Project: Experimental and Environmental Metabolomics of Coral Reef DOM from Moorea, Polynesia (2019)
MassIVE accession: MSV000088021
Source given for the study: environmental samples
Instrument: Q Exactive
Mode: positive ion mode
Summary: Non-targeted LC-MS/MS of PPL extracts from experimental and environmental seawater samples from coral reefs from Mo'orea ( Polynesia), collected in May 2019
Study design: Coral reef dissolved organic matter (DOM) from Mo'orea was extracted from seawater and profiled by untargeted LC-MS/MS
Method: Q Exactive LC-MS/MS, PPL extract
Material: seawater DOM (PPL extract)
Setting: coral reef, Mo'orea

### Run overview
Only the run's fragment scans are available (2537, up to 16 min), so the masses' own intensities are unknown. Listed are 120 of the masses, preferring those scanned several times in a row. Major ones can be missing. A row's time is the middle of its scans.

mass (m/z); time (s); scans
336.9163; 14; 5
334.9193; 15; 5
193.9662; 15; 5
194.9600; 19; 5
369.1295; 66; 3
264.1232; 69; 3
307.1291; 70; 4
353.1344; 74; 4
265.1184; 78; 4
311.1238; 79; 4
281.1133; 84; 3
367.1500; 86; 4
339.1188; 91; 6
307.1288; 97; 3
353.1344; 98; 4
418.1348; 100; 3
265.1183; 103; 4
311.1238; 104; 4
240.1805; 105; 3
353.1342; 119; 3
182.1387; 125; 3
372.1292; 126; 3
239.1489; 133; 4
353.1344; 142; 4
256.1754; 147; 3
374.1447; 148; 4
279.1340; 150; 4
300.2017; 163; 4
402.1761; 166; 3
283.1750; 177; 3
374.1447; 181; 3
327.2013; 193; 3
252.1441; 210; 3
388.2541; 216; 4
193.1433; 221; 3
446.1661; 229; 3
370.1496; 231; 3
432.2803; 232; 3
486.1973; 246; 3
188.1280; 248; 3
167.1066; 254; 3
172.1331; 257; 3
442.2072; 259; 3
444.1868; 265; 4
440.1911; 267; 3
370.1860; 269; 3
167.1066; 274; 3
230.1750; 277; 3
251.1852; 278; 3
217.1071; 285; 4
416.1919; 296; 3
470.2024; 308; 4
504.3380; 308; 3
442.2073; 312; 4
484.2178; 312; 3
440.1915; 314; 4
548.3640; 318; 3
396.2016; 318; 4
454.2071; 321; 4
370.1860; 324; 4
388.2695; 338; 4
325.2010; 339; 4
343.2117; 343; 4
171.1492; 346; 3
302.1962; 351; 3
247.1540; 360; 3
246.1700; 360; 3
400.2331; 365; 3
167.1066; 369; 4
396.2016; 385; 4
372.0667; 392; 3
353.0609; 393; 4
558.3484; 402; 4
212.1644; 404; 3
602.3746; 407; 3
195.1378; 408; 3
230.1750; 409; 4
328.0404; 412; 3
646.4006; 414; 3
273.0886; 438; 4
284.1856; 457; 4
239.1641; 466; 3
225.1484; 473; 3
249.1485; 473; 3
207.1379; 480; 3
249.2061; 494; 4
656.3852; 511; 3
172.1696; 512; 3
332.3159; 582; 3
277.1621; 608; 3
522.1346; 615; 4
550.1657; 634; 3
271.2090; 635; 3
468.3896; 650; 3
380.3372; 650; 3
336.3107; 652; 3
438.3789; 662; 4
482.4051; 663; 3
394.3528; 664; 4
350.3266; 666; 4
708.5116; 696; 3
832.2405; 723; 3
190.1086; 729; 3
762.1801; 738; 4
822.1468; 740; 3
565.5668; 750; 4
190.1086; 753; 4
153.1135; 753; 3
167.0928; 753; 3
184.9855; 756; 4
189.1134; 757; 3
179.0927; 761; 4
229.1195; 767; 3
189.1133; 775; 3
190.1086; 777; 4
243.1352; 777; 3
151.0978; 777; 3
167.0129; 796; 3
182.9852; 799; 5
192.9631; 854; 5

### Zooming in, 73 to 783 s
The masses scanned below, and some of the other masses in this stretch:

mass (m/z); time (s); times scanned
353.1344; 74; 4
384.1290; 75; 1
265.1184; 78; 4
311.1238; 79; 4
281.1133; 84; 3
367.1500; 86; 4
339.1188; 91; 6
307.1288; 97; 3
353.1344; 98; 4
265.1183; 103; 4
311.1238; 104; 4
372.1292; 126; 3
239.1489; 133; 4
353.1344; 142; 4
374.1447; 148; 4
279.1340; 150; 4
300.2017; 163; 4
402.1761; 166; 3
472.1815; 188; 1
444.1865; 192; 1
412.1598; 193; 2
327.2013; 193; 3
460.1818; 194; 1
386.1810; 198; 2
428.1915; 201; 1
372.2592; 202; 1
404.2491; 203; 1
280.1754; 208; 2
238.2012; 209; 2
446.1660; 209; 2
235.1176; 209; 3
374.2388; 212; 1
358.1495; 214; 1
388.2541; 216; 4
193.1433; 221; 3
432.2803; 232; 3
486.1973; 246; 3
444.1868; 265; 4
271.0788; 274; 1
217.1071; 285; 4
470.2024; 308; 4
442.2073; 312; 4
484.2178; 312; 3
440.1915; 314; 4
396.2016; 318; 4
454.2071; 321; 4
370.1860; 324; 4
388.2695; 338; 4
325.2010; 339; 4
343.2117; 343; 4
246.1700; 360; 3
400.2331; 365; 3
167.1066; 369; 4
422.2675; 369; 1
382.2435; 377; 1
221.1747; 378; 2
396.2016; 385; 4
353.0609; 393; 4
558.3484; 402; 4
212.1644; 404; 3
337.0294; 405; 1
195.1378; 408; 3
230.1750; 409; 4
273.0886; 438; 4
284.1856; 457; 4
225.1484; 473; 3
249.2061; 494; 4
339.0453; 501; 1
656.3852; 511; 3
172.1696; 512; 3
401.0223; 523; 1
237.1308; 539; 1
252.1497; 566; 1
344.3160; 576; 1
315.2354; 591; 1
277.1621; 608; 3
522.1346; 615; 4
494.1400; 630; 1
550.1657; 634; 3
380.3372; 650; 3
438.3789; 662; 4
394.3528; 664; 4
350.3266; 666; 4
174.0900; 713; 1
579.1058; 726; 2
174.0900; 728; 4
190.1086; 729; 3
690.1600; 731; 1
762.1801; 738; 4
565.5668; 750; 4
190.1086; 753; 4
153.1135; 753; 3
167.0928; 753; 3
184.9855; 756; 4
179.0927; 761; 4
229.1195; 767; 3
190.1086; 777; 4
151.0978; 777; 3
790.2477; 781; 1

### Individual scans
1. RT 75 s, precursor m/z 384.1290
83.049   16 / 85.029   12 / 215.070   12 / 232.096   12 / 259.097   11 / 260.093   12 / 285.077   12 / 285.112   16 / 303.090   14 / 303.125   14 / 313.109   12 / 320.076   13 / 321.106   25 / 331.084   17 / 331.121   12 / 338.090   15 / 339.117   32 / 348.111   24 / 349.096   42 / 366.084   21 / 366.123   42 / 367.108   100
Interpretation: Best ion formula, uncertain: C17H22NO9+. This ion alone may not settle the call.

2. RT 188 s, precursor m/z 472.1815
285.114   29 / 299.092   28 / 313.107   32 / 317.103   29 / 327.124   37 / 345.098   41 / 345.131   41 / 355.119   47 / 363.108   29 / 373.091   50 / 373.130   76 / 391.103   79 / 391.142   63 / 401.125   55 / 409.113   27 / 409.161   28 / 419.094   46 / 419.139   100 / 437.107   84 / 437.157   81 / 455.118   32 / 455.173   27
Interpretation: C21H30NO11+; most likely C21H26O11 as [M+NH4]+. No structure assigned.

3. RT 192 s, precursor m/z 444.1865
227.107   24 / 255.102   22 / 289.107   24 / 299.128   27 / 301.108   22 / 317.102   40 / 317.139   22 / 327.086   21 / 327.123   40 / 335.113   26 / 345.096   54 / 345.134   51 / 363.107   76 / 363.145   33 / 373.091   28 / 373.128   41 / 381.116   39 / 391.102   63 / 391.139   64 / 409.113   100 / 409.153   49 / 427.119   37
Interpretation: C20H30NO10+; most likely C20H26O10 as [M+NH4]+. No structure assigned. Confidence 0.95.
Peak assignments: 391.139 = C20H23O8+ loss of 2 H2O + NH3; 373.128 = C20H21O7+; 363.145 = C19H23O7+; 363.107 = C18H19O8+; 345.134 = C19H21O6+; 345.096 = C18H17O7+; 335.113 = C17H19O7+; 327.123 = C19H19O5+; 327.086 = C18H15O6+; 317.139 = C18H21O5+; 317.102 = C17H17O6+; 301.108 = C17H17O5+; 299.128 = C18H19O4+; 227.107 = C15H15O2+

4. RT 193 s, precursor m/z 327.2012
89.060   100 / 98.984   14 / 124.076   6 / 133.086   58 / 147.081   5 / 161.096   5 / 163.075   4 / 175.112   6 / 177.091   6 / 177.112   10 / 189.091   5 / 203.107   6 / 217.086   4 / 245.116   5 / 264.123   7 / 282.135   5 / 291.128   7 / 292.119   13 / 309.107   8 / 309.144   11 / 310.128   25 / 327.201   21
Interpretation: [M+H]+ of C14H30O8; a weak lead is heptaethylene glycol, OCCOCCOCCOCCOCCOCCOCCO or something close to it. Confidence 0.67.
Peak assignments: 327.201 = C14H31O8+ precursor; 177.112 = C8H17O4+; 177.091 = C11H13O2+; 175.112 = C12H15O+; 163.075 = C10H11O2+; 161.096 = C11H13O+; 147.081 = C10H11O+; 133.086 = C6H13O3+; 89.060 = C4H9O2+
Ranked candidates for C14H30O8 [M+H]+: heptaethylene glycol, OCCOCCOCCOCCOCCOCCOCCO: 0.13; other: 0.87

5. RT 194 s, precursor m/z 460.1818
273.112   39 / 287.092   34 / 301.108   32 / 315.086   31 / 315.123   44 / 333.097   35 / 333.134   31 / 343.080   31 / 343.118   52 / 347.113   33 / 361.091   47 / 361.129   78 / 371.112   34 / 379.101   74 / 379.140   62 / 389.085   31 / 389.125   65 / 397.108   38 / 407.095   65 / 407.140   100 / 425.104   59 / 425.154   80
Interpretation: C20H30NO11+; most likely C20H26O11 as [M+NH4]+. No structure assigned. Confidence 0.97.
Peak assignments: 379.140 = C19H23O8+; 379.101 = C18H19O9+; 371.112 = C20H19O7+; 361.129 = C19H21O7+; 361.091 = C18H17O8+; 347.113 = C18H19O7+; 343.118 = C19H19O6+; 343.080 = C18H15O7+; 333.134 = C18H21O6+; 333.097 = C17H17O7+; 315.123 = C18H19O5+; 315.086 = C17H15O6+; 301.108 = C17H17O5+

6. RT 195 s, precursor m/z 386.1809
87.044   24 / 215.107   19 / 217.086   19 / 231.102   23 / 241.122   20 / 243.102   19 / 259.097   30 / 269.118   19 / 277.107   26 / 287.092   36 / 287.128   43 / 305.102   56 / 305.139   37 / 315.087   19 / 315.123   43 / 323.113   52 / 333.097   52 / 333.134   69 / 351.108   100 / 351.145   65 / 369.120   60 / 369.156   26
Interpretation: C18H28NO8+; most likely C18H24O8 as [M+NH4]+. No structure assigned. Confidence 0.99.
Peak assignments: 369.156 = C18H25O8+ loss of NH3; 351.145 = C18H23O7+ loss of H2O + NH3; 333.134 = C18H21O6+ loss of 2 H2O + NH3; 323.113 = C16H19O7+; 315.123 = C18H19O5+; 305.139 = C17H21O5+; 305.102 = C16H17O6+; 287.128 = C17H19O4+; 287.092 = C16H15O5+; 277.107 = C15H17O5+; 269.118 = C17H17O3+; 259.097 = C15H15O4+; 243.102 = C15H15O3+; 241.122 = C16H17O2+; 87.044 = C4H7O2+

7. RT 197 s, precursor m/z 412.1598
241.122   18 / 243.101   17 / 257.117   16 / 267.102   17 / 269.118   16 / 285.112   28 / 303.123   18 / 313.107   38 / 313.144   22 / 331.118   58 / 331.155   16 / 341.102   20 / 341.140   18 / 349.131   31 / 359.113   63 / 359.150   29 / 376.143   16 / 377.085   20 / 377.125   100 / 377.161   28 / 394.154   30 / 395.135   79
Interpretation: C19H26NO9+; most likely C19H22O9 as [M+NH4]+. No structure assigned. Confidence 0.94.
Peak assignments: 395.135 = C19H23O9+ loss of NH3; 359.113 = C19H19O7+ loss of 2 H2O + NH3; 341.102 = C19H17O6+; 331.118 = C18H19O6+; 313.107 = C18H17O5+; 303.123 = C17H19O5+; 285.112 = C17H17O4+; 269.118 = C17H17O3+; 267.102 = C17H15O3+; 257.117 = C16H17O3+; 243.101 = C15H15O3+; 241.122 = C16H17O2+

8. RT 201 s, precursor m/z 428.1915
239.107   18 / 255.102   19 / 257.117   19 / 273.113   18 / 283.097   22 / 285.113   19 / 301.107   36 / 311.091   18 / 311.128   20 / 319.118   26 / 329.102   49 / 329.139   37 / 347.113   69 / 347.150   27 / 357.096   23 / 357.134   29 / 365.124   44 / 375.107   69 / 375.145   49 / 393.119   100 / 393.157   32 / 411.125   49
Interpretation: C20H30NO9+; most likely C20H26O9 as [M+NH4]+. No structure assigned. Confidence 0.97.
Peak assignments: 375.145 = C20H23O7+ loss of 2 H2O + NH3; 365.124 = C18H21O8+; 357.134 = C20H21O6+; 347.150 = C19H23O6+; 347.113 = C18H19O7+; 329.139 = C19H21O5+; 329.102 = C18H17O6+; 319.118 = C17H19O6+; 311.128 = C19H19O4+; 311.091 = C18H15O5+; 301.107 = C17H17O5+; 285.113 = C17H17O4+; 283.097 = C17H15O4+

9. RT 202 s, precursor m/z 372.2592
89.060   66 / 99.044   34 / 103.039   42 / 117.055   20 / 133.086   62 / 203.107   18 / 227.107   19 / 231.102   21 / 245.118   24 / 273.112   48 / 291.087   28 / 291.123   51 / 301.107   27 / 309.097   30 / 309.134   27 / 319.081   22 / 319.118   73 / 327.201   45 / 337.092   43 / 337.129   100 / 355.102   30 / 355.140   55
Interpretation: C16H38NO8+; most likely C16H34O8 as [M+NH4]+. No structure assigned. Much of the strong signal is not assigned to this ion.

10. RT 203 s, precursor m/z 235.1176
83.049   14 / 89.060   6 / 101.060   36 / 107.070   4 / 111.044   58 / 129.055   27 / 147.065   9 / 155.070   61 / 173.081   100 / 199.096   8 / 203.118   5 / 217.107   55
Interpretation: Tentatively 6-[2-(2-hydroxyethoxy)ethoxy]-6-oxohexanoic acid, O=C(O)CCCCC(=O)OCCOCCO (C10H18O6, [M+H]+). Confidence 0.53. Likely class: Hydroxy acids and derivatives.
Peak assignments: 217.107 = C10H17O5+ loss of H2O; 199.096 = C10H15O4+ loss of 2 H2O; 173.081 = C8H13O4+ loss of C2H6O2; 155.070 = C8H11O3+; 147.065 = C6H11O4+ loss of C4H8O2; 129.055 = C6H9O3+; 111.044 = C6H7O2+; 107.070 = C4H11O3+; 101.060 = C5H9O2+; 89.060 = C4H9O2+; 83.049 = C5H7O+
Ranked candidates for C10H18O6 [M+H]+: 6-[2-(2-hydroxyethoxy)ethoxy]-6-oxohexanoic acid, O=C(O)CCCCC(=O)OCCOCCO: 0.53; bis(2-hydroxyethyl) hexanedioate, O=C(CCCCC(=O)OCCO)OCCO: 0.18; other: 0.29

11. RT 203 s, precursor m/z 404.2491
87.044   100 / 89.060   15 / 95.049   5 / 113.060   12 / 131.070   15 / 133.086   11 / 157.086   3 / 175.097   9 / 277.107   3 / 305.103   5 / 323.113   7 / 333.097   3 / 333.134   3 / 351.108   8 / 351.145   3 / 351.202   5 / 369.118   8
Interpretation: Best ion formula, uncertain: C16H38NO10+. This ion alone may not settle the call. Confidence 0.73.
Peak assignments: 351.202 = C16H31O8+ loss of 2 H2O + NH3; 175.097 = C8H15O4+; 133.086 = C6H13O3+; 131.070 = C6H11O3+; 113.060 = C6H9O2+; 95.049 = C6H7O+; 89.060 = C4H9O2+; 87.044 = C4H7O2+

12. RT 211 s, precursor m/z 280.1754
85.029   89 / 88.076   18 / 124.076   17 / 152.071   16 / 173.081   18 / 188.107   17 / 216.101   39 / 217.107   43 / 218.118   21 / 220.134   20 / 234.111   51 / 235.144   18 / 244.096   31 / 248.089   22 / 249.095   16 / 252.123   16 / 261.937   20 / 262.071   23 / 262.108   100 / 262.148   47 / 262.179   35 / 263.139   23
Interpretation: Ion formula C12H26NO6+; adduct and structure open. A better scan would help confirm this.

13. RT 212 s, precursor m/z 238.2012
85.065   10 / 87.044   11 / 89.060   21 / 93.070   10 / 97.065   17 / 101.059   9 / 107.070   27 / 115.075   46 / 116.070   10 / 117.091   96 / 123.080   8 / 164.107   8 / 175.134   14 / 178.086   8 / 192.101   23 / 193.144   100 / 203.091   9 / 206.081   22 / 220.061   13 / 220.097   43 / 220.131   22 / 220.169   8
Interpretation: C11H28NO4+; most likely C11H24O4 as [M+NH4]+. No structure assigned. Confidence 0.78.
Peak assignments: 193.144 = C9H21O4+ loss of C2H7N; 175.134 = C9H19O3+; 123.080 = C8H11O+; 117.091 = C6H13O2+; 115.075 = C6H11O2+; 107.070 = C4H11O3+; 101.059 = C5H9O2+; 97.065 = C6H9O+; 93.070 = C7H9+; 89.060 = C4H9O2+; 87.044 = C4H7O2+; 85.065 = C5H9O+

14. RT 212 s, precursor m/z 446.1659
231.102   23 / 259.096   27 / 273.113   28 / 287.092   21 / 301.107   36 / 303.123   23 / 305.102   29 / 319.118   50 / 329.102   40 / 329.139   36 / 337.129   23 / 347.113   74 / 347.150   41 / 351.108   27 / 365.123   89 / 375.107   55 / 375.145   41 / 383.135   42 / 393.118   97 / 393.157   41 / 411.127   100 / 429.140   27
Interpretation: C19H28NO11+; most likely C19H24O11 as [M+NH4]+. No structure assigned. Confidence 0.91.
Peak assignments: 429.140 = C19H25O11+ loss of NH3; 393.118 = C19H21O9+ loss of 2 H2O + NH3; 375.107 = C19H19O8+; 365.123 = C18H21O8+; 351.108 = C17H19O8+; 347.113 = C18H19O7+; 337.129 = C17H21O7+; 329.102 = C18H17O6+; 319.118 = C17H19O6+; 305.102 = C16H17O6+; 303.123 = C17H19O5+; 301.107 = C17H17O5+; 287.092 = C16H15O5+; 273.113 = C16H17O4+; 231.102 = C14H15O3+

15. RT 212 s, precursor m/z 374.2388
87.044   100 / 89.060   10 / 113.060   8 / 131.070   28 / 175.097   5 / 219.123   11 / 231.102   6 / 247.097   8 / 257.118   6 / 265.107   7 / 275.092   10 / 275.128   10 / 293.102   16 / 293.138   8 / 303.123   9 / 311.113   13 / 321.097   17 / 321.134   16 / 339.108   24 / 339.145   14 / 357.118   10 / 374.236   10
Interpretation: C15H36NO9+; most likely C15H32O9 as [M+NH4]+. No structure assigned. Confidence 0.87. Likely class: Organooxygen compounds. A better scan would help confirm this.
Peak assignments: 374.236 = C15H36NO9+ precursor; 175.097 = C8H15O4+; 131.070 = C6H11O3+; 113.060 = C6H9O2+; 89.060 = C4H9O2+; 87.044 = C4H7O2+
Ranked candidates for C15H32O9 [M+NH4]+: OCCOCCOCCOCCOCCOCCOCC(O)CO: 0.13; other: 0.87

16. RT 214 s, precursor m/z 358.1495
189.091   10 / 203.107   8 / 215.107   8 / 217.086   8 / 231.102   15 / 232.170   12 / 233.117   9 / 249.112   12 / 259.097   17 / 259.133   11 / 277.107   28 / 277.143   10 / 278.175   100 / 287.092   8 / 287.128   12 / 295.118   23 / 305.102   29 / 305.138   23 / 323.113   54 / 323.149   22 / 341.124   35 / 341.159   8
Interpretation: Ion formula C16H24NO8+; adduct and structure open. Confidence 0.99.
Peak assignments: 341.124 = C16H21O8+ loss of NH3; 323.113 = C16H19O7+ loss of H2O + NH3; 305.102 = C16H17O6+ loss of 2 H2O + NH3; 295.118 = C15H19O6+ loss of CH5NO2; 287.092 = C16H15O5+; 277.107 = C15H17O5+; 259.097 = C15H15O4+; 249.112 = C14H17O4+; 233.117 = C14H17O3+; 231.102 = C14H15O3+; 217.086 = C13H13O3+; 215.107 = C14H15O2+; 203.107 = C13H15O2+; 189.091 = C12H13O2+

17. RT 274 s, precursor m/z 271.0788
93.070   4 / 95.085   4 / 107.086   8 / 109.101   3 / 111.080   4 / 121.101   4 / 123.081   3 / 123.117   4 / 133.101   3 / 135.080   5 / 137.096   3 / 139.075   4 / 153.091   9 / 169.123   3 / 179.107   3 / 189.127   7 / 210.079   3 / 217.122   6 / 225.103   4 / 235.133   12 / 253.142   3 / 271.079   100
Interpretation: C10H16NaO7+; most likely C10H16O7 as [M+Na]+. No structure assigned. Confidence 0.92. Likely class: Carboxylic acids and derivatives. This ion alone may not settle the call.
Peak assignments: 271.079 = C10H16NaO7+ precursor; 153.091 = C9H13O2+; 139.075 = C8H11O2+; 135.080 = C9H11O+; 123.081 = C8H11O+; 111.080 = C7H11O+; 109.101 = C8H13+; 107.086 = C8H11+; 95.085 = C7H11+; 93.070 = C7H9+

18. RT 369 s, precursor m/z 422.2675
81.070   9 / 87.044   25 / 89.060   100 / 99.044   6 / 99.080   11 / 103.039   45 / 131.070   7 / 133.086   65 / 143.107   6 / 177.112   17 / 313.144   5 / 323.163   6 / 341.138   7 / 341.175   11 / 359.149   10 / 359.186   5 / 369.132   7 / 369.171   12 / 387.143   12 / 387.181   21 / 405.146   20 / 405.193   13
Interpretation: Small ions: 143.107 C8H15O2+, 133.086 C6H13O3+, 131.070 C6H11O3+, 103.039 C4H7O3+, 99.080 C6H11O+, 99.044 C5H7O2+, 89.060 C4H9O2+, 87.044 C4H7O2+, 81.070 C6H9+. Formula: undetermined. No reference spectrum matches.

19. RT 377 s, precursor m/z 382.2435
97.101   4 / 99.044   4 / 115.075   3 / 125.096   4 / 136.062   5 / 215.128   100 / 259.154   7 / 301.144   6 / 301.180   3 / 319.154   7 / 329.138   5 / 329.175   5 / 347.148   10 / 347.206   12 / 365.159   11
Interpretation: C17H36NO8+; most likely C17H32O8 as [M+NH4]+. No structure assigned. Much of the strong signal is not assigned to this ion.

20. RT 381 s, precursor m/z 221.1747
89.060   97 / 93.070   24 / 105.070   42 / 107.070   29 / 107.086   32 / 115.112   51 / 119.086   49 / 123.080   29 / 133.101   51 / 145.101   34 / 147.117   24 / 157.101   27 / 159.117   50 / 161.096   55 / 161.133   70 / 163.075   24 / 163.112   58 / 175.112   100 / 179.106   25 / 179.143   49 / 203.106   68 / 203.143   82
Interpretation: C11H25O4+; most likely C11H24O4 as [M+H]+. No structure assigned.

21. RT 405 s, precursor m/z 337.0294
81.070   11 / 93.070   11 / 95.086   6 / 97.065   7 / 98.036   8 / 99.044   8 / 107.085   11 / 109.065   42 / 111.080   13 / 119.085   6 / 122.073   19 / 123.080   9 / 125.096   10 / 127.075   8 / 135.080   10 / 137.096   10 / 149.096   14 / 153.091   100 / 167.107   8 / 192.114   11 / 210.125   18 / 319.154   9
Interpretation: Small ions: 135.080 C9H11O+, 127.075 C7H11O2+, 125.096 C8H13O+, 123.080 C8H11O+, 119.085 C9H11+, 111.080 C7H11O+, 109.065 C7H9O+, 107.085 C8H11+, 99.044 C5H7O2+, 97.065 C6H9O+, 95.086 C7H11+, 93.070 C7H9+, 81.070 C6H9+. Formula candidates: C16H14ClO4S+, score 0.08. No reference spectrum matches.

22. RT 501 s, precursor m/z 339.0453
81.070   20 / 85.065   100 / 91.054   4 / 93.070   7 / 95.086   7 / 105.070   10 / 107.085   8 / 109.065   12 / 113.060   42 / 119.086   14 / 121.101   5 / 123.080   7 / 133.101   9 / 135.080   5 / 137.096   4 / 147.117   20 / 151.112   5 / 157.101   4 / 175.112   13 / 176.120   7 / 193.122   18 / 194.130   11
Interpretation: Small ions: 133.101 C10H13+, 123.080 C8H11O+, 121.101 C9H13+, 119.086 C9H11+, 113.060 C6H9O2+, 109.065 C7H9O+, 107.085 C8H11+, 105.070 C8H9+, 95.086 C7H11+, 93.070 C7H9+, 85.065 C5H9O+, 81.070 C6H9+. Formula candidates: C13H16BrN4O2+, score 0.32; C16H16ClO4S+, score 0.14. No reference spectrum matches.

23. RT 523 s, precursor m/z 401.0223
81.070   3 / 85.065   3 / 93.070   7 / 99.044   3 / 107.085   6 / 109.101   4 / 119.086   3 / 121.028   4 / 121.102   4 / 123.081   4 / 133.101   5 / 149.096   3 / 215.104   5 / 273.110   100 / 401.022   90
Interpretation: Small ions: 107.085 C8H11+, 93.070 C7H9+. Formula: undetermined. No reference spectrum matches.

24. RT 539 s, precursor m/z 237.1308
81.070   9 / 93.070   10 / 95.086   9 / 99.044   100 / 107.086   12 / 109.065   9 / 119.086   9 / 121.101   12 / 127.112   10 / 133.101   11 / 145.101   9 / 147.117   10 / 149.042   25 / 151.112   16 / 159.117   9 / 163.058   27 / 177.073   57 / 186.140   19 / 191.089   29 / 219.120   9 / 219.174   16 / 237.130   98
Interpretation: Ion formula C14H21OS+; adduct and structure open. Confidence 0.90.
Peak assignments: 237.130 = C14H21OS+ precursor; 219.120 = C14H19S+ loss of H2O; 191.089 = C12H15S+ loss of C2H6O; 186.140 = C14H18+•; 177.073 = C11H13S+ loss of C3H8O; 163.058 = C10H11S+ loss of C4H10O; 159.117 = C12H15+ loss of C2H6OS; 151.112 = C10H15O+ loss of C4H6S; 149.042 = C9H9S+ loss of C5H12O; 147.117 = C11H15+ loss of C3H6OS; 145.101 = C11H13+ loss of C3H8OS; 133.101 = C10H13+; 127.112 = C8H15O+; 121.101 = C9H13+; 119.086 = C9H11+; 109.065 = C7H9O+; 107.086 = C8H11+; 95.086 = C7H11+; 93.070 = C7H9+; 81.070 = C6H9+

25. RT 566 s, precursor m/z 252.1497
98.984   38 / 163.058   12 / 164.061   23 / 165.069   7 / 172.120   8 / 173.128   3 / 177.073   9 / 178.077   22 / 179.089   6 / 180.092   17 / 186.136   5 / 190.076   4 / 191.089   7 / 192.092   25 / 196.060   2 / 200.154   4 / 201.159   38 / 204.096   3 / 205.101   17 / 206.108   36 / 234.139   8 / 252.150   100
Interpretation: Best ion formula, uncertain: C16H18N3+. This ion alone may not settle the call.

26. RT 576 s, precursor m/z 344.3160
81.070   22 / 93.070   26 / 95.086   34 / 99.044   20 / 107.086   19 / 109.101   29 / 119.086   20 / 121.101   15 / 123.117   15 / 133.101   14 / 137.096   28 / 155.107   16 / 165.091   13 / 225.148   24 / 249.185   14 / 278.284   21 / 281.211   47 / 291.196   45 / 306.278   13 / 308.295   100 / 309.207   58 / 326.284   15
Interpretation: Best ion formula, uncertain: C20H42NO3+. Confidence 0.82.
Peak assignments: 308.295 = C20H38NO+ loss of 2 H2O; 278.284 = C19H36N+; 155.107 = C9H15O2+; 137.096 = C9H13O+; 133.101 = C10H13+; 123.117 = C9H15+; 121.101 = C9H13+; 119.086 = C9H11+; 109.101 = C8H13+; 107.086 = C8H11+; 99.044 = C5H7O2+; 95.086 = C7H11+; 93.070 = C7H9+; 81.070 = C6H9+

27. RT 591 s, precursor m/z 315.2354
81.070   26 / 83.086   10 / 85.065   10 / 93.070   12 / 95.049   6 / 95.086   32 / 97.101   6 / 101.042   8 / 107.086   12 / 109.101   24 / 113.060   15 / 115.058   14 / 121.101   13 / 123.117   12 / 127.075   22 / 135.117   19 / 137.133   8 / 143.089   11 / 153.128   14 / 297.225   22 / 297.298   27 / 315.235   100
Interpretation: Neutral losses: H2O to 297.225. Small ions: 153.128 C10H17O+, 137.133 C10H17+, 127.075 C7H11O2+, 123.117 C9H15+, 113.060 C6H9O2+, 109.101 C8H13+, 107.086 C8H11+, 97.101 C7H13+, 95.086 C7H11+, 95.049 C6H7O+, 93.070 C7H9+, 85.065 C5H9O+, 83.086 C6H11+, 81.070 C6H9+. Formula: undetermined. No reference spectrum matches.

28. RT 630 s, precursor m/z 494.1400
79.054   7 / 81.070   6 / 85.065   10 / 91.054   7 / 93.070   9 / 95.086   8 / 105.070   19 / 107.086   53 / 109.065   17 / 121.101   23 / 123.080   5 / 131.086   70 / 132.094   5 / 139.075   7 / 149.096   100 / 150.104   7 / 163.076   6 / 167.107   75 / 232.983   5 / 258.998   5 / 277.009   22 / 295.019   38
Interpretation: Small ions: 167.107 C10H15O2+, 149.096 C10H13O+, 139.075 C8H11O2+, 131.086 C10H11+, 121.101 C9H13+, 109.065 C7H9O+, 107.086 C8H11+, 105.070 C8H9+, 95.086 C7H11+, 93.070 C7H9+, 91.054 C7H7+, 85.065 C5H9O+, 81.070 C6H9+, 79.054 C6H7+. Formula candidates: C21H24N3O11+, score 0.41. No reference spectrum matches.

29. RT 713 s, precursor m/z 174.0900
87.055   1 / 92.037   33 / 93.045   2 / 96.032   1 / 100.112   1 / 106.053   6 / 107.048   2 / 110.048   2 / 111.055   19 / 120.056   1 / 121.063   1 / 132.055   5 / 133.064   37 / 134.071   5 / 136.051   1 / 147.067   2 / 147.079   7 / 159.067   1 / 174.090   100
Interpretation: Neutral losses: HCN to 147.079. Small ions: 134.071 C7H8N3+, 132.055 C7H6N3+. Formula: undetermined. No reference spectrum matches.

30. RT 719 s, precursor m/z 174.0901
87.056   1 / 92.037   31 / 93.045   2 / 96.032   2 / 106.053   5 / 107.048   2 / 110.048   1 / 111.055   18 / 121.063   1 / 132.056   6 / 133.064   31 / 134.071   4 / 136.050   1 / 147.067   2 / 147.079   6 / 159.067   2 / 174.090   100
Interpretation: Neutral losses: HCN to 147.079. Small ions: 159.067 C8H7N4+, 147.067 C7H7N4+, 134.071 C7H8N3+, 132.056 C7H6N3+. Formula: undetermined. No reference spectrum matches.

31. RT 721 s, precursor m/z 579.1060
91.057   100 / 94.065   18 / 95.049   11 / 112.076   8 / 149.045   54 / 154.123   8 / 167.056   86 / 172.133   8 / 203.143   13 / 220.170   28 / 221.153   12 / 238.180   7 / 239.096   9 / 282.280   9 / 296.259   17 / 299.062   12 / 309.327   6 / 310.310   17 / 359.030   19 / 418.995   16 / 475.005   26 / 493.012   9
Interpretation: Reads as siloxane background ion. A better scan would help confirm this. Confidence 0.93.

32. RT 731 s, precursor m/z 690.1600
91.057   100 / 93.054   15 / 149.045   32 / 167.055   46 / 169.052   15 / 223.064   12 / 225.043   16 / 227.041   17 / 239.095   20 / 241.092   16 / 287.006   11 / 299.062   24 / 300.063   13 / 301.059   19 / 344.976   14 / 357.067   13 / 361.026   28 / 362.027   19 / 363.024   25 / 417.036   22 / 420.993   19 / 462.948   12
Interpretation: Reads as siloxane background ion. A better scan would help confirm this. Confidence 0.82.

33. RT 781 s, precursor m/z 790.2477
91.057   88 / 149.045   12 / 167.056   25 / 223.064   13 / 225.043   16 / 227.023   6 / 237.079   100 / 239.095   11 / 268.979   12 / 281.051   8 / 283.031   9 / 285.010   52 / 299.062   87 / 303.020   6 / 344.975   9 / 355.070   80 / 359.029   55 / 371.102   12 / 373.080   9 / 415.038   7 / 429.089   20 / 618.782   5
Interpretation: Reads as siloxane background ion. Confidence 0.95.

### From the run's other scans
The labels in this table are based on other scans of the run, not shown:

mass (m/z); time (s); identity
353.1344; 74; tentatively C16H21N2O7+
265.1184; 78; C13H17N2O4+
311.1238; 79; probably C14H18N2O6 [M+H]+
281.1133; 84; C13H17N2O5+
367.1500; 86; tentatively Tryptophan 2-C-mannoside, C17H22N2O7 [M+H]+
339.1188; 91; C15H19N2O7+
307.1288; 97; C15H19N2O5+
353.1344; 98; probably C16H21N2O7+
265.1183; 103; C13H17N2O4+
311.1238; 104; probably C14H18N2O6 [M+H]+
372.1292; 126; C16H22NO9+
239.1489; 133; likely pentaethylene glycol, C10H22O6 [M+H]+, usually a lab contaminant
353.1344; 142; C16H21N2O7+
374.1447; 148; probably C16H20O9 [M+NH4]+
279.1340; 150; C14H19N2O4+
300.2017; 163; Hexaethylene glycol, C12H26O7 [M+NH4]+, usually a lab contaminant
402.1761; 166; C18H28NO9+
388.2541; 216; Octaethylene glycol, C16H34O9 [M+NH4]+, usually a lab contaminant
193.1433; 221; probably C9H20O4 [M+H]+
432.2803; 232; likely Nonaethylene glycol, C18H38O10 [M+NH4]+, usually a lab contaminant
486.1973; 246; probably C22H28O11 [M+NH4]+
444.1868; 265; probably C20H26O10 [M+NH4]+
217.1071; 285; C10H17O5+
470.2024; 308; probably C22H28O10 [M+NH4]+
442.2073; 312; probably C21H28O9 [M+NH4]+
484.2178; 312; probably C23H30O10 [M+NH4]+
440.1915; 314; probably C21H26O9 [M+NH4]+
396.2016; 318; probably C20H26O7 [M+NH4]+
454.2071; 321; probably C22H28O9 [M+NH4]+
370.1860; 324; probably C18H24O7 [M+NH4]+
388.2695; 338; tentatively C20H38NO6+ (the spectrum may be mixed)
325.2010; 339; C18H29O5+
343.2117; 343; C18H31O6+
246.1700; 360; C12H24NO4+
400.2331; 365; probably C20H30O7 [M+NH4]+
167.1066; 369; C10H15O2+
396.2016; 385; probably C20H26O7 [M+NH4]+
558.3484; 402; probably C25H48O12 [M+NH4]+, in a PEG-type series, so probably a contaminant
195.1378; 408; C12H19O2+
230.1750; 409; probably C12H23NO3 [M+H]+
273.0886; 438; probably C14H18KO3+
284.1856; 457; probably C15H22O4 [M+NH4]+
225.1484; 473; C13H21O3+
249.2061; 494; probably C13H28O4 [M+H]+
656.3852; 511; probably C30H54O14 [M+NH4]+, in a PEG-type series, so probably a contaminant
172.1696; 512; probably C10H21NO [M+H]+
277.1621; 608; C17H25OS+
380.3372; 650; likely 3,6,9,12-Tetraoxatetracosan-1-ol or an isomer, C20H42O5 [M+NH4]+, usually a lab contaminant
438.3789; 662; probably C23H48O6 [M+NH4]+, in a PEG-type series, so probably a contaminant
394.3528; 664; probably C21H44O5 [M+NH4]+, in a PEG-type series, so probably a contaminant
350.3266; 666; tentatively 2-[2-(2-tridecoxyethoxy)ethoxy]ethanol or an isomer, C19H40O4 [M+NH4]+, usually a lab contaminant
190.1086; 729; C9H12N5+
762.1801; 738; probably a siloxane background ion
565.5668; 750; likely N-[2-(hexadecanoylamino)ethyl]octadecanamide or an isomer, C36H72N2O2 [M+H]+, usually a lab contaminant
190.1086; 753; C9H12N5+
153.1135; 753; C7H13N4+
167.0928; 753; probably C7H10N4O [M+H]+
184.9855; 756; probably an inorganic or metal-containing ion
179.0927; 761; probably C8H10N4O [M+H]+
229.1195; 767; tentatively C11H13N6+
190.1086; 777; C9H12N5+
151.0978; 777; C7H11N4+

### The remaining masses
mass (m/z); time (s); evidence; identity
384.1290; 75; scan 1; tentatively C17H22NO9+
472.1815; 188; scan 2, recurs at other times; probably C21H26O11 [M+NH4]+ (perhaps background, or a peak's tail)
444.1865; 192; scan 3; probably C20H26O10 [M+NH4]+
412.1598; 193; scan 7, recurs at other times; probably C19H22O9 [M+NH4]+ (perhaps background, or a peak's tail)
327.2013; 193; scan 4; tentatively heptaethylene glycol or an isomer, C14H30O8 [M+H]+, usually a lab contaminant
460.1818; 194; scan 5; probably C20H26O11 [M+NH4]+
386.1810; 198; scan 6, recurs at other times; probably C18H24O8 [M+NH4]+ (perhaps background, or a peak's tail)
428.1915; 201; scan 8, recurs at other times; probably C20H26O9 [M+NH4]+ (perhaps background, or a peak's tail)
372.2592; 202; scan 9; probably C16H34O8 [M+NH4]+ (the spectrum may be mixed)
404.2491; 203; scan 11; tentatively C16H38NO10+, in a PEG-type series, so probably a contaminant
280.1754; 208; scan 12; probably C12H26NO6+
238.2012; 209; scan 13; probably C11H24O4 [M+NH4]+
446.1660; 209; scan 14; probably C19H24O11 [M+NH4]+
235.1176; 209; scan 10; tentatively 6-[2-(2-hydroxyethoxy)ethoxy]-6-oxohexanoic acid, C10H18O6 [M+H]+, usually a lab contaminant
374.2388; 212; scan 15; probably C15H32O9 [M+NH4]+
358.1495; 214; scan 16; C16H24NO8+
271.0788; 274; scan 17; probably C10H16O7 [M+Na]+
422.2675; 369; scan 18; not assigned
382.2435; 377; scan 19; probably C17H32O8 [M+NH4]+ (the spectrum may be mixed)
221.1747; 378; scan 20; probably C11H24O4 [M+H]+
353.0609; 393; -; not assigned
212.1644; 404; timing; probably [M+H-H2O]+ of the molecule that gives 230.1750 (C12H23NO3)
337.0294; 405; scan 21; not assigned
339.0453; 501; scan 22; not assigned
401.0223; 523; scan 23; not assigned
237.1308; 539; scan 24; C14H21OS+
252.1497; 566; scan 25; tentatively C16H18N3+
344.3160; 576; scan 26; tentatively C20H42NO3+
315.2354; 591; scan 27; not assigned
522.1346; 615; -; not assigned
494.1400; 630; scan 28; not assigned
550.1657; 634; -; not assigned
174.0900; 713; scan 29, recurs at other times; not assigned (perhaps background, or a peak's tail)
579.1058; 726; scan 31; probably a siloxane background ion
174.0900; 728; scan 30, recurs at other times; not assigned (perhaps background, or a peak's tail)
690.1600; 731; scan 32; probably a siloxane background ion
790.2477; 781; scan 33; probably a siloxane background ion

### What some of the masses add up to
- At 409 s, 2 masses probably come from one molecule, C12H23NO3: 230.1750 [M+H]+ and 212.1644 [M+H-H2O]+.